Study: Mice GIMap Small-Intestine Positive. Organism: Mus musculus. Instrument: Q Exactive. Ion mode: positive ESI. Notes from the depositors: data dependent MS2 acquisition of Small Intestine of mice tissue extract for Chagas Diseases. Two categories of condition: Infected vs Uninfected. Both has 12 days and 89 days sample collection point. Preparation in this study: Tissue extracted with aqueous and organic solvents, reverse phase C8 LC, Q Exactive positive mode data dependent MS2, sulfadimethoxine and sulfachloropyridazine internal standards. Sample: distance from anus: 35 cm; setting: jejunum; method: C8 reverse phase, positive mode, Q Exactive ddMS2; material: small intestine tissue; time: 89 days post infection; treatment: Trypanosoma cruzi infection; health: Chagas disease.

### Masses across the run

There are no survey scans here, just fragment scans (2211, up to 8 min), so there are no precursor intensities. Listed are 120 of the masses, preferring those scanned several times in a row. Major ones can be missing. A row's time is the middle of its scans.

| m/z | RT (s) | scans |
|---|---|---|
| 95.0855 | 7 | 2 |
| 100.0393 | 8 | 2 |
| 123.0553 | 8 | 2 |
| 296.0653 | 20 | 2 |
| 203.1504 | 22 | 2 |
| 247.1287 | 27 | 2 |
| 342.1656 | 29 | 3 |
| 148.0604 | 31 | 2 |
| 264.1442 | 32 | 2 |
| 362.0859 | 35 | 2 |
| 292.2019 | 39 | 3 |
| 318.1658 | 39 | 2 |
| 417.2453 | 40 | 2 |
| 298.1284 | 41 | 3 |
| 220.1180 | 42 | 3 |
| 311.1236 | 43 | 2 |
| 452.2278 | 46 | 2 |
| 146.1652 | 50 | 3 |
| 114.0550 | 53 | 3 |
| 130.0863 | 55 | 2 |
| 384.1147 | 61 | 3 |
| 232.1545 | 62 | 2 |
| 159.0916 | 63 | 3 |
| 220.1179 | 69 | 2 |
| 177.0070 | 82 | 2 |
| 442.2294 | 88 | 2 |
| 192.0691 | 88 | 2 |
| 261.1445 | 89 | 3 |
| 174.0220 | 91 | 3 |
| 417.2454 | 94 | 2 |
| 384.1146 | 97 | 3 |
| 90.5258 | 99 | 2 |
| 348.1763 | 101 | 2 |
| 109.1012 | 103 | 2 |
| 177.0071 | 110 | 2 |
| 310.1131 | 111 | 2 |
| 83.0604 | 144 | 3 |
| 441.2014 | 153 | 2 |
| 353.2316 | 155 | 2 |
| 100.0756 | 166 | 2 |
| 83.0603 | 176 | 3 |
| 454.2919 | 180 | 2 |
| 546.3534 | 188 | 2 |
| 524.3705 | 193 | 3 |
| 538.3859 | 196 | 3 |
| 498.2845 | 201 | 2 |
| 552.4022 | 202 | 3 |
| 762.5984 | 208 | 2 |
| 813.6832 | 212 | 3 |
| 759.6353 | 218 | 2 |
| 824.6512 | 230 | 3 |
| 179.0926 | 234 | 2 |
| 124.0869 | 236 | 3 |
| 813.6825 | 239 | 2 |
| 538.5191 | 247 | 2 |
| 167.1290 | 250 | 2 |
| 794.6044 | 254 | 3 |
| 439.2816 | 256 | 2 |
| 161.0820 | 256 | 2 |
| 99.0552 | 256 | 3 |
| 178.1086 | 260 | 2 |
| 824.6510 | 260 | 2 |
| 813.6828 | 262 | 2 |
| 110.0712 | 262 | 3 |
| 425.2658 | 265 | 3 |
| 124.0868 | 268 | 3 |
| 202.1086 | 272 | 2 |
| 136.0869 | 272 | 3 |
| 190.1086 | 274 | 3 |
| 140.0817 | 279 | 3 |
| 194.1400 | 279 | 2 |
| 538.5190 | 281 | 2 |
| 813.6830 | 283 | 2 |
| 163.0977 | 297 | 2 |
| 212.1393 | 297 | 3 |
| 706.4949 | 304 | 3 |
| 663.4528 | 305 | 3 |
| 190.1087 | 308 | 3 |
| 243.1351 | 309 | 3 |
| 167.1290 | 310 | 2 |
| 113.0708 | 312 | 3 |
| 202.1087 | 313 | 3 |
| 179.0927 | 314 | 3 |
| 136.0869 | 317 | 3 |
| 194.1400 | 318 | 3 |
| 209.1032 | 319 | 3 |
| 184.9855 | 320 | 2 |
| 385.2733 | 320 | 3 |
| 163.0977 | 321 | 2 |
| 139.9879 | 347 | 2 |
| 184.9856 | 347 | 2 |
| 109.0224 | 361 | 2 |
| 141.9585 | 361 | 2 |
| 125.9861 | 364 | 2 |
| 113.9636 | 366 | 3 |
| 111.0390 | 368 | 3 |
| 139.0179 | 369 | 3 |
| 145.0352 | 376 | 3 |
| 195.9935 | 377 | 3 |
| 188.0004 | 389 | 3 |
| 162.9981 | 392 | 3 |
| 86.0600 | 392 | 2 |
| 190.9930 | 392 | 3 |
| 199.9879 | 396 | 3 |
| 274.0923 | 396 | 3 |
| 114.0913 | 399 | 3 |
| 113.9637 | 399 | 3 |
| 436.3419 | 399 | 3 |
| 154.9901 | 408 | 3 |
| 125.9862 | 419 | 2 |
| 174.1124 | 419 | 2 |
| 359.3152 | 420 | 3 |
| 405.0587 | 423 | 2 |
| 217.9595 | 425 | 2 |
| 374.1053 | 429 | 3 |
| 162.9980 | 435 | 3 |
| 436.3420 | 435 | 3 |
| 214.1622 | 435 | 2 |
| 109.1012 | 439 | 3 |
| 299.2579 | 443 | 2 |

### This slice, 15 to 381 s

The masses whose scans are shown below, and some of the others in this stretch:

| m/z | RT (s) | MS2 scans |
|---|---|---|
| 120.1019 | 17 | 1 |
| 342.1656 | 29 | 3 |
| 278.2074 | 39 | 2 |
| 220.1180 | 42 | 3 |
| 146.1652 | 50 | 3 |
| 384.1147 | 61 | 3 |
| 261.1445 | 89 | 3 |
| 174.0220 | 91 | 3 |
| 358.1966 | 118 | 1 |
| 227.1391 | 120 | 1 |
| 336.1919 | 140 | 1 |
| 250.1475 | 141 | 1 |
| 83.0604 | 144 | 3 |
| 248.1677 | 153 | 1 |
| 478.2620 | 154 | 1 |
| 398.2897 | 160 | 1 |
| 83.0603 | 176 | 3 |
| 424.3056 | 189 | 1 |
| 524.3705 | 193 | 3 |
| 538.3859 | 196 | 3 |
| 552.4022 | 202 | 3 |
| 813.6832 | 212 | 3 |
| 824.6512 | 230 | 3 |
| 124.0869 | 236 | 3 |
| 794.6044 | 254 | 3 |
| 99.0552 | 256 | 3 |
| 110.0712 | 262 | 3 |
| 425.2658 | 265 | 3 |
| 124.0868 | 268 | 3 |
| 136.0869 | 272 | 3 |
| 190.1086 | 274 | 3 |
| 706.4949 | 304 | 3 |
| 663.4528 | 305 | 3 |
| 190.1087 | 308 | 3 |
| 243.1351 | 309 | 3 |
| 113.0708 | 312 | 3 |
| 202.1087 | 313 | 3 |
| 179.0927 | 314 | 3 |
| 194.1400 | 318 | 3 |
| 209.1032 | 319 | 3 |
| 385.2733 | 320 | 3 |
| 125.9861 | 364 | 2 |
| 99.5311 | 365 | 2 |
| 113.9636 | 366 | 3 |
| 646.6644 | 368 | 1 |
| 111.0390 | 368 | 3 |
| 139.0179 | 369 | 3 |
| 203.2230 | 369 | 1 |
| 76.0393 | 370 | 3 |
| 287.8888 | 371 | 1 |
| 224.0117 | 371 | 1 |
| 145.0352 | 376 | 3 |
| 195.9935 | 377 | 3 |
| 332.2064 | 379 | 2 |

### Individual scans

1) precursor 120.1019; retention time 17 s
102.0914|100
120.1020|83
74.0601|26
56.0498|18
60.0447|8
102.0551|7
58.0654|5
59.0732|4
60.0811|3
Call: The ion is C5H14NO2+. Estimated probability 0.99.
Peak assignments:
  m/z 56.0498 C3H6N+
  m/z 58.0654 C3H8N+ (loss of C2H6O2)
  m/z 60.0447 C2H6NO+ (loss of C3H8O)
  m/z 74.0601 C3H8NO+ (loss of C2H6O)
  m/z 102.0914 C5H12NO+ (loss of H2O)
  m/z 120.1020 C5H14NO2+ precursor

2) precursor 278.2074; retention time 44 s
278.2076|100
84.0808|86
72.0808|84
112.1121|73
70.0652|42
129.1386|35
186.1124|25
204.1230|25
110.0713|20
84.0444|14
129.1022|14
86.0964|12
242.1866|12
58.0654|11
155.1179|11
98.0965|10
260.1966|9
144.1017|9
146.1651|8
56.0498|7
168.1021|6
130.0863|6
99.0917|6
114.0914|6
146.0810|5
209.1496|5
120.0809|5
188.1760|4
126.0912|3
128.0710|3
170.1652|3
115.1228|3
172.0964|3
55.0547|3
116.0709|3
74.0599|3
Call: C12H28N3O4+; most likely C12H27N3O4 as [M+H]+. No structure assigned. Estimated probability 0.92.
Peak assignments:
  m/z 56.0498 C3H6N+
  m/z 58.0654 C3H8N+
  m/z 70.0652 C4H8N+
  m/z 72.0808 C4H10N+
  m/z 84.0444 C4H6NO+
  m/z 84.0808 C5H10N+
  m/z 86.0964 C5H12N+
  m/z 98.0965 C6H12N+
  m/z 99.0917 C5H11N2+
  m/z 110.0713 C5H8N3+
  m/z 112.1121 C7H14N+
  m/z 114.0914 C6H12NO+
  m/z 120.0809 C8H10N+
  m/z 129.1022 C6H13N2O+
  m/z 129.1386 C7H17N2+
  m/z 130.0863 C6H12NO2+
  m/z 144.1017 C7H14NO2+
  m/z 146.0810 C6H12NO3+
  m/z 146.1651 C7H20N3+
  m/z 168.1021 C9H14NO2+
  m/z 186.1124 C9H16NO3+
  m/z 188.1760 C9H22N3O+ (loss of C3H6O3)
  m/z 204.1230 C9H18NO4+ (loss of C3H10N2)
  m/z 209.1496 C8H21N2O4+ (loss of C4H7N)
  m/z 242.1866 C12H24N3O2+ (loss of 2 H2O)
  m/z 260.1966 C12H26N3O3+ (loss of H2O)
  m/z 278.2076 C12H28N3O4+ precursor

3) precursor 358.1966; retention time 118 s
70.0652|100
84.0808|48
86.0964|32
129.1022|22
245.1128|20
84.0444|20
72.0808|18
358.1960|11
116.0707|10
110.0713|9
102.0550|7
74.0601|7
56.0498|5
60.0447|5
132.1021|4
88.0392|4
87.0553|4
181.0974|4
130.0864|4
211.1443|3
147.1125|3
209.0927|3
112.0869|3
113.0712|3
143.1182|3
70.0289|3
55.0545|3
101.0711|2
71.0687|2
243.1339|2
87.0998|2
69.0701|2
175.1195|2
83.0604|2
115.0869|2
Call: C16H28N3O6+; most likely C16H27N3O6 as [M+H]+. No structure assigned. Estimated probability 0.93.
Peak assignments:
  m/z 56.0498 C3H6N+
  m/z 60.0447 C2H6NO+
  m/z 70.0652 C4H8N+
  m/z 72.0808 C4H10N+
  m/z 74.0601 C3H8NO+
  m/z 84.0444 C4H6NO+
  m/z 84.0808 C5H10N+
  m/z 86.0964 C5H12N+
  m/z 102.0550 C4H8NO2+
  m/z 110.0713 C5H8N3+
  m/z 116.0707 C5H10NO2+
  m/z 129.1022 C6H13N2O+
  m/z 132.1021 C6H14NO2+
  m/z 245.1128 C10H17N2O5+
  m/z 358.1960 C16H28N3O6+ precursor

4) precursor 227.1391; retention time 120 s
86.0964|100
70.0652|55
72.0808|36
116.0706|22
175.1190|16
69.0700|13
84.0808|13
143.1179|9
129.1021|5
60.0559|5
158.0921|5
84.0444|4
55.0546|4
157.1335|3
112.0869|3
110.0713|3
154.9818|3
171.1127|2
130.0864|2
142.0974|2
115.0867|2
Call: Level 3: related to the [M+H]+ ion of Pro-ile, CCC(C)C(NC(=O)C1CCCN1)C(=O)O, with -H2 (-2.0157 Da). Formula C11H18N2O3, [M+H]+. Treat the relationship as a lead only.
Peak assignments:
  m/z 55.0546 C4H7+
  m/z 69.0700 C5H9+
  m/z 70.0652 C4H8N+
  m/z 72.0808 C4H10N+
  m/z 84.0444 C4H6NO+
  m/z 84.0808 C5H10N+
  m/z 86.0964 C5H12N+
  m/z 116.0706 C5H10NO2+
  m/z 129.1021 C6H13N2O+ (loss of C5H6O2)
  m/z 130.0864 C6H12NO2+ (loss of C5H7NO)

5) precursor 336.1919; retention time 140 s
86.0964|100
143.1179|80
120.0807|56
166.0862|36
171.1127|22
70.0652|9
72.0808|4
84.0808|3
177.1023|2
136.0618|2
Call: C17H26N3O4+; most likely C17H25N3O4 as [M+H]+. No structure assigned. Estimated probability 0.98.
Structure candidates for C17H25N3O4 [M+H]+, most likely first:
  Gly-Leu-Phe, CC(C)CC(NC(=O)CN)C(=O)NC(Cc1ccccc1)C(=O)O (0.20)
  Leu-Gly-Phe, CC(C)CC(N)C(=O)NCC(=O)NC(Cc1ccccc1)C(=O)O (0.05)
  Val-Ala-Phe, CC(NC(=O)C(N)C(C)C)C(=O)NC(Cc1ccccc1)C(=O)O (0.04)
  something else (0.71)
Peak assignments:
  m/z 70.0652 C4H8N+
  m/z 86.0964 C5H12N+
  m/z 120.0807 C8H10N+
  m/z 143.1179 C7H15N2O+
  m/z 166.0862 C9H12NO2+
  m/z 171.1127 C8H15N2O2+

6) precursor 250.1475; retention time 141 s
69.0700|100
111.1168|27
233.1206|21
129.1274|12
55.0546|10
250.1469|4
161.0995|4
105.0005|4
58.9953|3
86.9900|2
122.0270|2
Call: The ion is C11H24NO3S+. Estimated probability 1.00. Likely class: Carboxylic acids and derivatives.
Peak assignments:
  m/z 55.0546 C4H7+
  m/z 69.0700 C5H9+
  m/z 111.1168 C8H15+
  m/z 129.1274 C8H17O+
  m/z 161.0995 C8H17OS+ (loss of C3H7NO2)
  m/z 233.1206 C11H21O3S+ (loss of NH3)
  m/z 250.1469 C11H24NO3S+ precursor

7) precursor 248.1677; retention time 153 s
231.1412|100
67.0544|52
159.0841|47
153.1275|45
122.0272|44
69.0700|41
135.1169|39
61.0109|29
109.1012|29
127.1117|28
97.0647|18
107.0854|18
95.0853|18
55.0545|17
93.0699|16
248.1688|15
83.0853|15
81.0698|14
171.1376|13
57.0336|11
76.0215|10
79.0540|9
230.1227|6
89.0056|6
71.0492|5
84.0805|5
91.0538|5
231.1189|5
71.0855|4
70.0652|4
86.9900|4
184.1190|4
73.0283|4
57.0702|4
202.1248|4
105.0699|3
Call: The ion is C12H26NO2S+. Estimated probability 0.92.
Peak assignments:
  m/z 55.0545 C4H7+
  m/z 57.0336 C3H5O+
  m/z 61.0109 C2H5S+
  m/z 67.0544 C5H7+
  m/z 69.0700 C5H9+
  m/z 70.0652 C4H8N+
  m/z 71.0492 C4H7O+
  m/z 71.0855 C5H11+
  m/z 76.0215 C2H6NS+
  m/z 79.0540 C6H7+
  m/z 81.0698 C6H9+
  m/z 83.0853 C6H11+
  m/z 84.0805 C5H10N+
  m/z 89.0056 C3H5OS+
  m/z 91.0538 C7H7+
  m/z 93.0699 C7H9+
  m/z 95.0853 C7H11+
  m/z 97.0647 C6H9O+
  m/z 107.0854 C8H11+
  m/z 109.1012 C8H13+
  m/z 122.0272 C3H8NO2S+
  m/z 127.1117 C8H15O+
  m/z 135.1169 C10H15+
  m/z 153.1275 C10H17O+
  m/z 159.0841 C8H15OS+ (loss of C4H11NO)
  m/z 171.1376 C10H19O2+ (loss of C2H7NS)
  m/z 231.1412 C12H23O2S+ (loss of NH3)
  m/z 248.1688 C12H26NO2S+ precursor

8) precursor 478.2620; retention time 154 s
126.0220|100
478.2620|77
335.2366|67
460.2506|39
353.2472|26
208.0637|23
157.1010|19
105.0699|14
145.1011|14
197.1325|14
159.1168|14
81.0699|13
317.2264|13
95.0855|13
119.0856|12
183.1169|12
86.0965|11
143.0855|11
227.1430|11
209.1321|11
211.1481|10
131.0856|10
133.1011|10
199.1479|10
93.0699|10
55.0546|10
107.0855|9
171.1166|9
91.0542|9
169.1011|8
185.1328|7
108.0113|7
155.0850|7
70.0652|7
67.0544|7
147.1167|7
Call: The ion is C26H40NO5S+. Estimated probability 0.99. Likely class: Steroids and steroid derivatives.
Peak assignments:
  m/z 55.0546 C4H7+
  m/z 67.0544 C5H7+
  m/z 70.0652 C4H8N+
  m/z 81.0699 C6H9+
  m/z 86.0965 C5H12N+
  m/z 91.0542 C7H7+
  m/z 93.0699 C7H9+
  m/z 95.0855 C7H11+
  m/z 105.0699 C8H9+
  m/z 107.0855 C8H11+
  m/z 108.0113 C2H6NO2S+
  m/z 119.0856 C9H11+
  m/z 126.0220 C2H8NO3S+
  m/z 131.0856 C10H11+
  m/z 133.1011 C10H13+
  m/z 143.0855 C11H11+
  m/z 145.1011 C11H13+
  m/z 147.1167 C11H15+
  m/z 155.0850 C12H11+
  m/z 157.1010 C12H13+
  m/z 159.1168 C12H15+
  m/z 169.1011 C13H13+
  m/z 171.1166 C13H15+
  m/z 183.1169 C14H15+
  m/z 185.1328 C14H17+
  m/z 197.1325 C15H17+
  m/z 199.1479 C15H19+
  m/z 208.0637 C7H14NO4S+
  m/z 209.1321 C16H17+
  m/z 211.1481 C16H19+
  m/z 227.1430 C16H19O+
  m/z 317.2264 C24H29+
  m/z 335.2366 C24H31O+
  m/z 353.2472 C24H33O2+
  m/z 460.2506 C26H38NO4S+ (loss of H2O)
  m/z 478.2620 C26H40NO5S+ precursor

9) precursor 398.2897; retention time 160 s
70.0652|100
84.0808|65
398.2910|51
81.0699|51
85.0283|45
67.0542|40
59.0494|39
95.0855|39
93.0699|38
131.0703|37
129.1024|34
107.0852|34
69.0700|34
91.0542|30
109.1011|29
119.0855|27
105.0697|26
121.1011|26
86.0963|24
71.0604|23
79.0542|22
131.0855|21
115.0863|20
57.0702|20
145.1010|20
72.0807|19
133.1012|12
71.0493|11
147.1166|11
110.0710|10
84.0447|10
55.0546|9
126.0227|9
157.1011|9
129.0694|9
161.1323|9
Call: Lipid: CAR 15:2;O (C22H39NO5, [M+H]+). The places of the oxygens and of any double bond are not determined.
Peak assignments:
  m/z 55.0546 C4H7+
  m/z 57.0702 C4H9+
  m/z 59.0494 C3H7O+
  m/z 67.0542 C5H7+
  m/z 69.0700 C5H9+
  m/z 70.0652 C4H8N+
  m/z 71.0493 C4H7O+
  m/z 72.0807 C4H10N+
  m/z 79.0542 C6H7+
  m/z 81.0699 C6H9+
  m/z 84.0447 C4H6NO+
  m/z 84.0808 C5H10N+
  m/z 85.0283 C4H5O2+
  m/z 86.0963 C5H12N+
  m/z 91.0542 C7H7+
  m/z 93.0699 C7H9+
  m/z 95.0855 C7H11+
  m/z 105.0697 C8H9+
  m/z 107.0852 C8H11+
  m/z 109.1011 C8H13+
  m/z 119.0855 C9H11+
  m/z 121.1011 C9H13+
  m/z 129.0694 C10H9+
  m/z 131.0703 C6H11O3+
  m/z 131.0855 C10H11+
  m/z 133.1012 C10H13+
  m/z 145.1010 C11H13+
  m/z 147.1166 C11H15+
  m/z 157.1011 C12H13+
  m/z 161.1323 C12H17+
  m/z 398.2910 C22H40NO5+ precursor

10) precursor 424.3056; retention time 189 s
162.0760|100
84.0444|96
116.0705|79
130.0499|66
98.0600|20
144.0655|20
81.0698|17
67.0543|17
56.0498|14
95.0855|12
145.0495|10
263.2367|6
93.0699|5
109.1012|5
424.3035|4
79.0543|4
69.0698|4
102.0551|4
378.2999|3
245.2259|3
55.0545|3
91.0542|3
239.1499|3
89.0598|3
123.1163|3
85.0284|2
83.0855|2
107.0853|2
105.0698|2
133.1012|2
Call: Level 3: related to FA 19:2 amide of aminoadipate, with -CH2 (-14.0157 Da). That gives C24H41NO5 ([M+H]+). Treat the relationship as a lead only.
Peak assignments:
  m/z 55.0545 C4H7+
  m/z 56.0498 C3H6N+
  m/z 67.0543 C5H7+
  m/z 69.0698 C5H9+
  m/z 79.0543 C6H7+
  m/z 81.0698 C6H9+
  m/z 83.0855 C6H11+
  m/z 84.0444 C4H6NO+
  m/z 85.0284 C4H5O2+
  m/z 91.0542 C7H7+
  m/z 93.0699 C7H9+
  m/z 95.0855 C7H11+
  m/z 98.0600 C5H8NO+
  m/z 102.0551 C4H8NO2+
  m/z 105.0698 C8H9+
  m/z 107.0853 C8H11+
  m/z 109.1012 C8H13+
  m/z 116.0705 C5H10NO2+
  m/z 130.0499 C5H8NO3+
  m/z 133.1012 C10H13+
  m/z 144.0655 C6H10NO3+
  m/z 145.0495 C6H9O4+
  m/z 162.0760 C6H12NO4+
  m/z 424.3035 C24H42NO5+ precursor

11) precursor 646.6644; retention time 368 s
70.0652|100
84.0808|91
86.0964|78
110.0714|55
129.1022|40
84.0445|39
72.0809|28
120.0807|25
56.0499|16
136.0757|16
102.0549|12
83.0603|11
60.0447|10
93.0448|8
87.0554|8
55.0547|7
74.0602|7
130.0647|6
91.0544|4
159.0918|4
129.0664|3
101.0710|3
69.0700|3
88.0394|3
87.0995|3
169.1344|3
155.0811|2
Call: Low-mass fragments fit 136.0757 C8H10NO+, 130.0647 C9H8N+, 129.1022 C6H13N2O+, 120.0807 C8H10N+, 110.0714 C5H8N3+, 102.0549 C4H8NO2+, 93.0448 C5H5N2+, 87.0554 C3H7N2O+, 86.0964 C5H12N+, 84.0808 C5H10N+, 84.0445 C4H6NO+, 83.0603 C4H7N2+, 74.0602 C3H8NO+, 72.0809 C4H10N+, 70.0652 C4H8N+, 60.0447 C2H6NO+, 56.0499 C3H6N+, 55.0547 C4H7+. Possible markers: 136.0757 (tyrosine immonium), 120.0807 (phenylalanine immonium), 110.0714 (histidine immonium). No confident formula. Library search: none.

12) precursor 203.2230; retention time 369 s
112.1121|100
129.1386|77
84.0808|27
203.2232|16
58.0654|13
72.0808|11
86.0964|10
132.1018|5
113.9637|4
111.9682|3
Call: The ion is C10H27N4+. Estimated probability 1.00.
Peak assignments:
  m/z 58.0654 C3H8N+
  m/z 72.0808 C4H10N+
  m/z 84.0808 C5H10N+
  m/z 86.0964 C5H12N+
  m/z 129.1386 C7H17N2+ (loss of C3H10N2)
  m/z 203.2232 C10H27N4+ precursor

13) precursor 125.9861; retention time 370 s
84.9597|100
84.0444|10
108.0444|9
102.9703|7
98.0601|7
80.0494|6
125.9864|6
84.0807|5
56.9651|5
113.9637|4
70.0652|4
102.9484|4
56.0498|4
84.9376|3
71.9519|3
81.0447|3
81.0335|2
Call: Likely calcium adduct ion: CaC3H4NO2+. Estimated probability 0.65.

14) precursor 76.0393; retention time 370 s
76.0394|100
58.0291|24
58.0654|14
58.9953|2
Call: C2H6NO2+; most likely C2H5NO2 as [M+H]+. No structure assigned. Estimated probability 0.99.
Structure candidates for C2H5NO2 [M+H]+, most likely first:
  Glycine, NCC(=O)O (0.39)
  2-hydroxyacetamide, NC(=O)CO (0.03)
  something else (0.58)
Peak assignments:
  m/z 58.0291 C2H4NO+ (loss of H2O)
  m/z 76.0394 C2H6NO2+ precursor

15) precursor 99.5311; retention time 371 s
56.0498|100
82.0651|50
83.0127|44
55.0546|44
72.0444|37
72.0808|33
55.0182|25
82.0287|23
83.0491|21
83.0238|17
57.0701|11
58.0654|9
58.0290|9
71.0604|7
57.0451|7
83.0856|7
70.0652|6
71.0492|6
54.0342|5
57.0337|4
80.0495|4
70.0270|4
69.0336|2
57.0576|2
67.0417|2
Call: No confident formula. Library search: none.

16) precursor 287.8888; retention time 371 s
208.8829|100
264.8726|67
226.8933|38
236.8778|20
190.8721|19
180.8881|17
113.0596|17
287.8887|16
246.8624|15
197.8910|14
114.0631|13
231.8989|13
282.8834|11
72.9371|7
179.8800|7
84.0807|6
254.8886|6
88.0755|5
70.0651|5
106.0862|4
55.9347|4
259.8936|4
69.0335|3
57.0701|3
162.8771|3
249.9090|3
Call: Likely inorganic or metal-containing ion. Estimated probability 0.80.

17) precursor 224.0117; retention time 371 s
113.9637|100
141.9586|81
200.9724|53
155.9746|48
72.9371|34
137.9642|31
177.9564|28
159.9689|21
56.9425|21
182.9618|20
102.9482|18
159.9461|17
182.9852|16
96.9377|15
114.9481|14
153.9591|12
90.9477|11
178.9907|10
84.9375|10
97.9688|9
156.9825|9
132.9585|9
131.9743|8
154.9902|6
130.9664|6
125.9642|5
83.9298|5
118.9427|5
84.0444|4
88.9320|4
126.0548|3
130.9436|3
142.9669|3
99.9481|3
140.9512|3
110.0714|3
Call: Likely inorganic or metal-containing ion. Estimated probability 0.80.

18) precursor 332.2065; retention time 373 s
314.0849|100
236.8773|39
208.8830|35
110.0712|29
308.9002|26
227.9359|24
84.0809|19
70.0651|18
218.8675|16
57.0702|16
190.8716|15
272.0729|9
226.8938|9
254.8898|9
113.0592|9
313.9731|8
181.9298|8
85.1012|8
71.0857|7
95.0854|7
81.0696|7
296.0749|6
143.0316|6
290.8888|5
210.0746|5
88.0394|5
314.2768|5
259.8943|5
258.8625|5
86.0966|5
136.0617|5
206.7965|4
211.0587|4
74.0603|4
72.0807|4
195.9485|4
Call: Ion formula probably C16H30NO6+. The call may need more than this one scan. Much of the strong signal is not assigned to this ion.

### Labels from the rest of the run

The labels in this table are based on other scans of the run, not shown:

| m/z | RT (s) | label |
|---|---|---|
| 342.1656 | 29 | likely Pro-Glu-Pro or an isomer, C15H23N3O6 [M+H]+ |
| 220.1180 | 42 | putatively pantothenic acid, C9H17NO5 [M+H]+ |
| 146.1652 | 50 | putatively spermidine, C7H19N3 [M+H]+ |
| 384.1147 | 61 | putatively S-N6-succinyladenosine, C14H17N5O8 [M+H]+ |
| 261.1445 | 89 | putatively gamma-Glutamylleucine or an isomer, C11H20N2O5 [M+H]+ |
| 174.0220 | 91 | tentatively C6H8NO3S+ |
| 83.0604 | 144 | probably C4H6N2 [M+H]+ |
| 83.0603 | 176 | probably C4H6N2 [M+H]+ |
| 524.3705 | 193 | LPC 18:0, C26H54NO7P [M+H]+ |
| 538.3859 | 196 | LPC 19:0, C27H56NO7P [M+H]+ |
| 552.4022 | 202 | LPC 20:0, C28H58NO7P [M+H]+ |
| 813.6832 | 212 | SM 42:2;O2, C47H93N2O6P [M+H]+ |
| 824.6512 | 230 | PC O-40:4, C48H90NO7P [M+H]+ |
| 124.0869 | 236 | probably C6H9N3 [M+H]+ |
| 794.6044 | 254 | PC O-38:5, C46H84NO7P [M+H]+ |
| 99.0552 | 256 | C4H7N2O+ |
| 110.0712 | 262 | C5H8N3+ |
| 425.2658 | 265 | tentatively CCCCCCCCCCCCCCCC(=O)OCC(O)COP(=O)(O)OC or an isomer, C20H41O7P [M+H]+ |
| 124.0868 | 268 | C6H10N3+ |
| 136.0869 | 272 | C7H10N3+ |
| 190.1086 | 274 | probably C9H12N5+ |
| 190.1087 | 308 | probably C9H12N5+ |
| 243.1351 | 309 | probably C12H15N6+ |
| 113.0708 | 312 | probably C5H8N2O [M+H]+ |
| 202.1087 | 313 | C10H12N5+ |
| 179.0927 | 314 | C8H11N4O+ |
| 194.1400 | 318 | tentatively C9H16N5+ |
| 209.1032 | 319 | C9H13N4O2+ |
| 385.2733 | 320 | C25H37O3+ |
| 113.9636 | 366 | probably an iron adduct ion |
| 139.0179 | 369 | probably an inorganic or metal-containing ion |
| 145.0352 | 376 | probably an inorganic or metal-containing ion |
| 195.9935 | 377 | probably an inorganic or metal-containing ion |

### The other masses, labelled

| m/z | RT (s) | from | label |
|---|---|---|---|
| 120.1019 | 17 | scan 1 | C5H14NO2+ |
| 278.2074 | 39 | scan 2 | probably C12H27N3O4 [M+H]+ |
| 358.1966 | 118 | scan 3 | probably C16H27N3O6 [M+H]+ |
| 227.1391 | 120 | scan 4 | probably C11H18N2O3 [M+H]+ |
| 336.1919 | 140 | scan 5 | probably C17H25N3O4 [M+H]+ |
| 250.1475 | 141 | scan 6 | C11H24NO3S+ |
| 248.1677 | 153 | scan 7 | C12H26NO2S+ |
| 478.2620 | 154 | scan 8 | C26H40NO5S+ |
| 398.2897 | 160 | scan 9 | CAR 15:2;O, C22H39NO5 [M+H]+ |
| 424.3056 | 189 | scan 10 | probably C24H41NO5 [M+H]+ |
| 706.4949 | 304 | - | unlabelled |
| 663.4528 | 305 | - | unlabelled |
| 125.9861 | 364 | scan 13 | probably a calcium adduct ion |
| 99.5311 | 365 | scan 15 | unlabelled |
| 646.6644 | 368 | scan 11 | unlabelled |
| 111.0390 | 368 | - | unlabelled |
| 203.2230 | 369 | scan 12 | C10H27N4+ |
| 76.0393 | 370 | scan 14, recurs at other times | probably C2H5NO2 [M+H]+ (perhaps background, or a peak's tail) |
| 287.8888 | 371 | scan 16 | probably an inorganic or metal-containing ion |
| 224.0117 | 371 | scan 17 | probably an inorganic or metal-containing ion |
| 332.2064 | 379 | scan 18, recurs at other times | tentatively C16H30NO6+ (the spectrum may be mixed) (perhaps background, or a peak's tail) |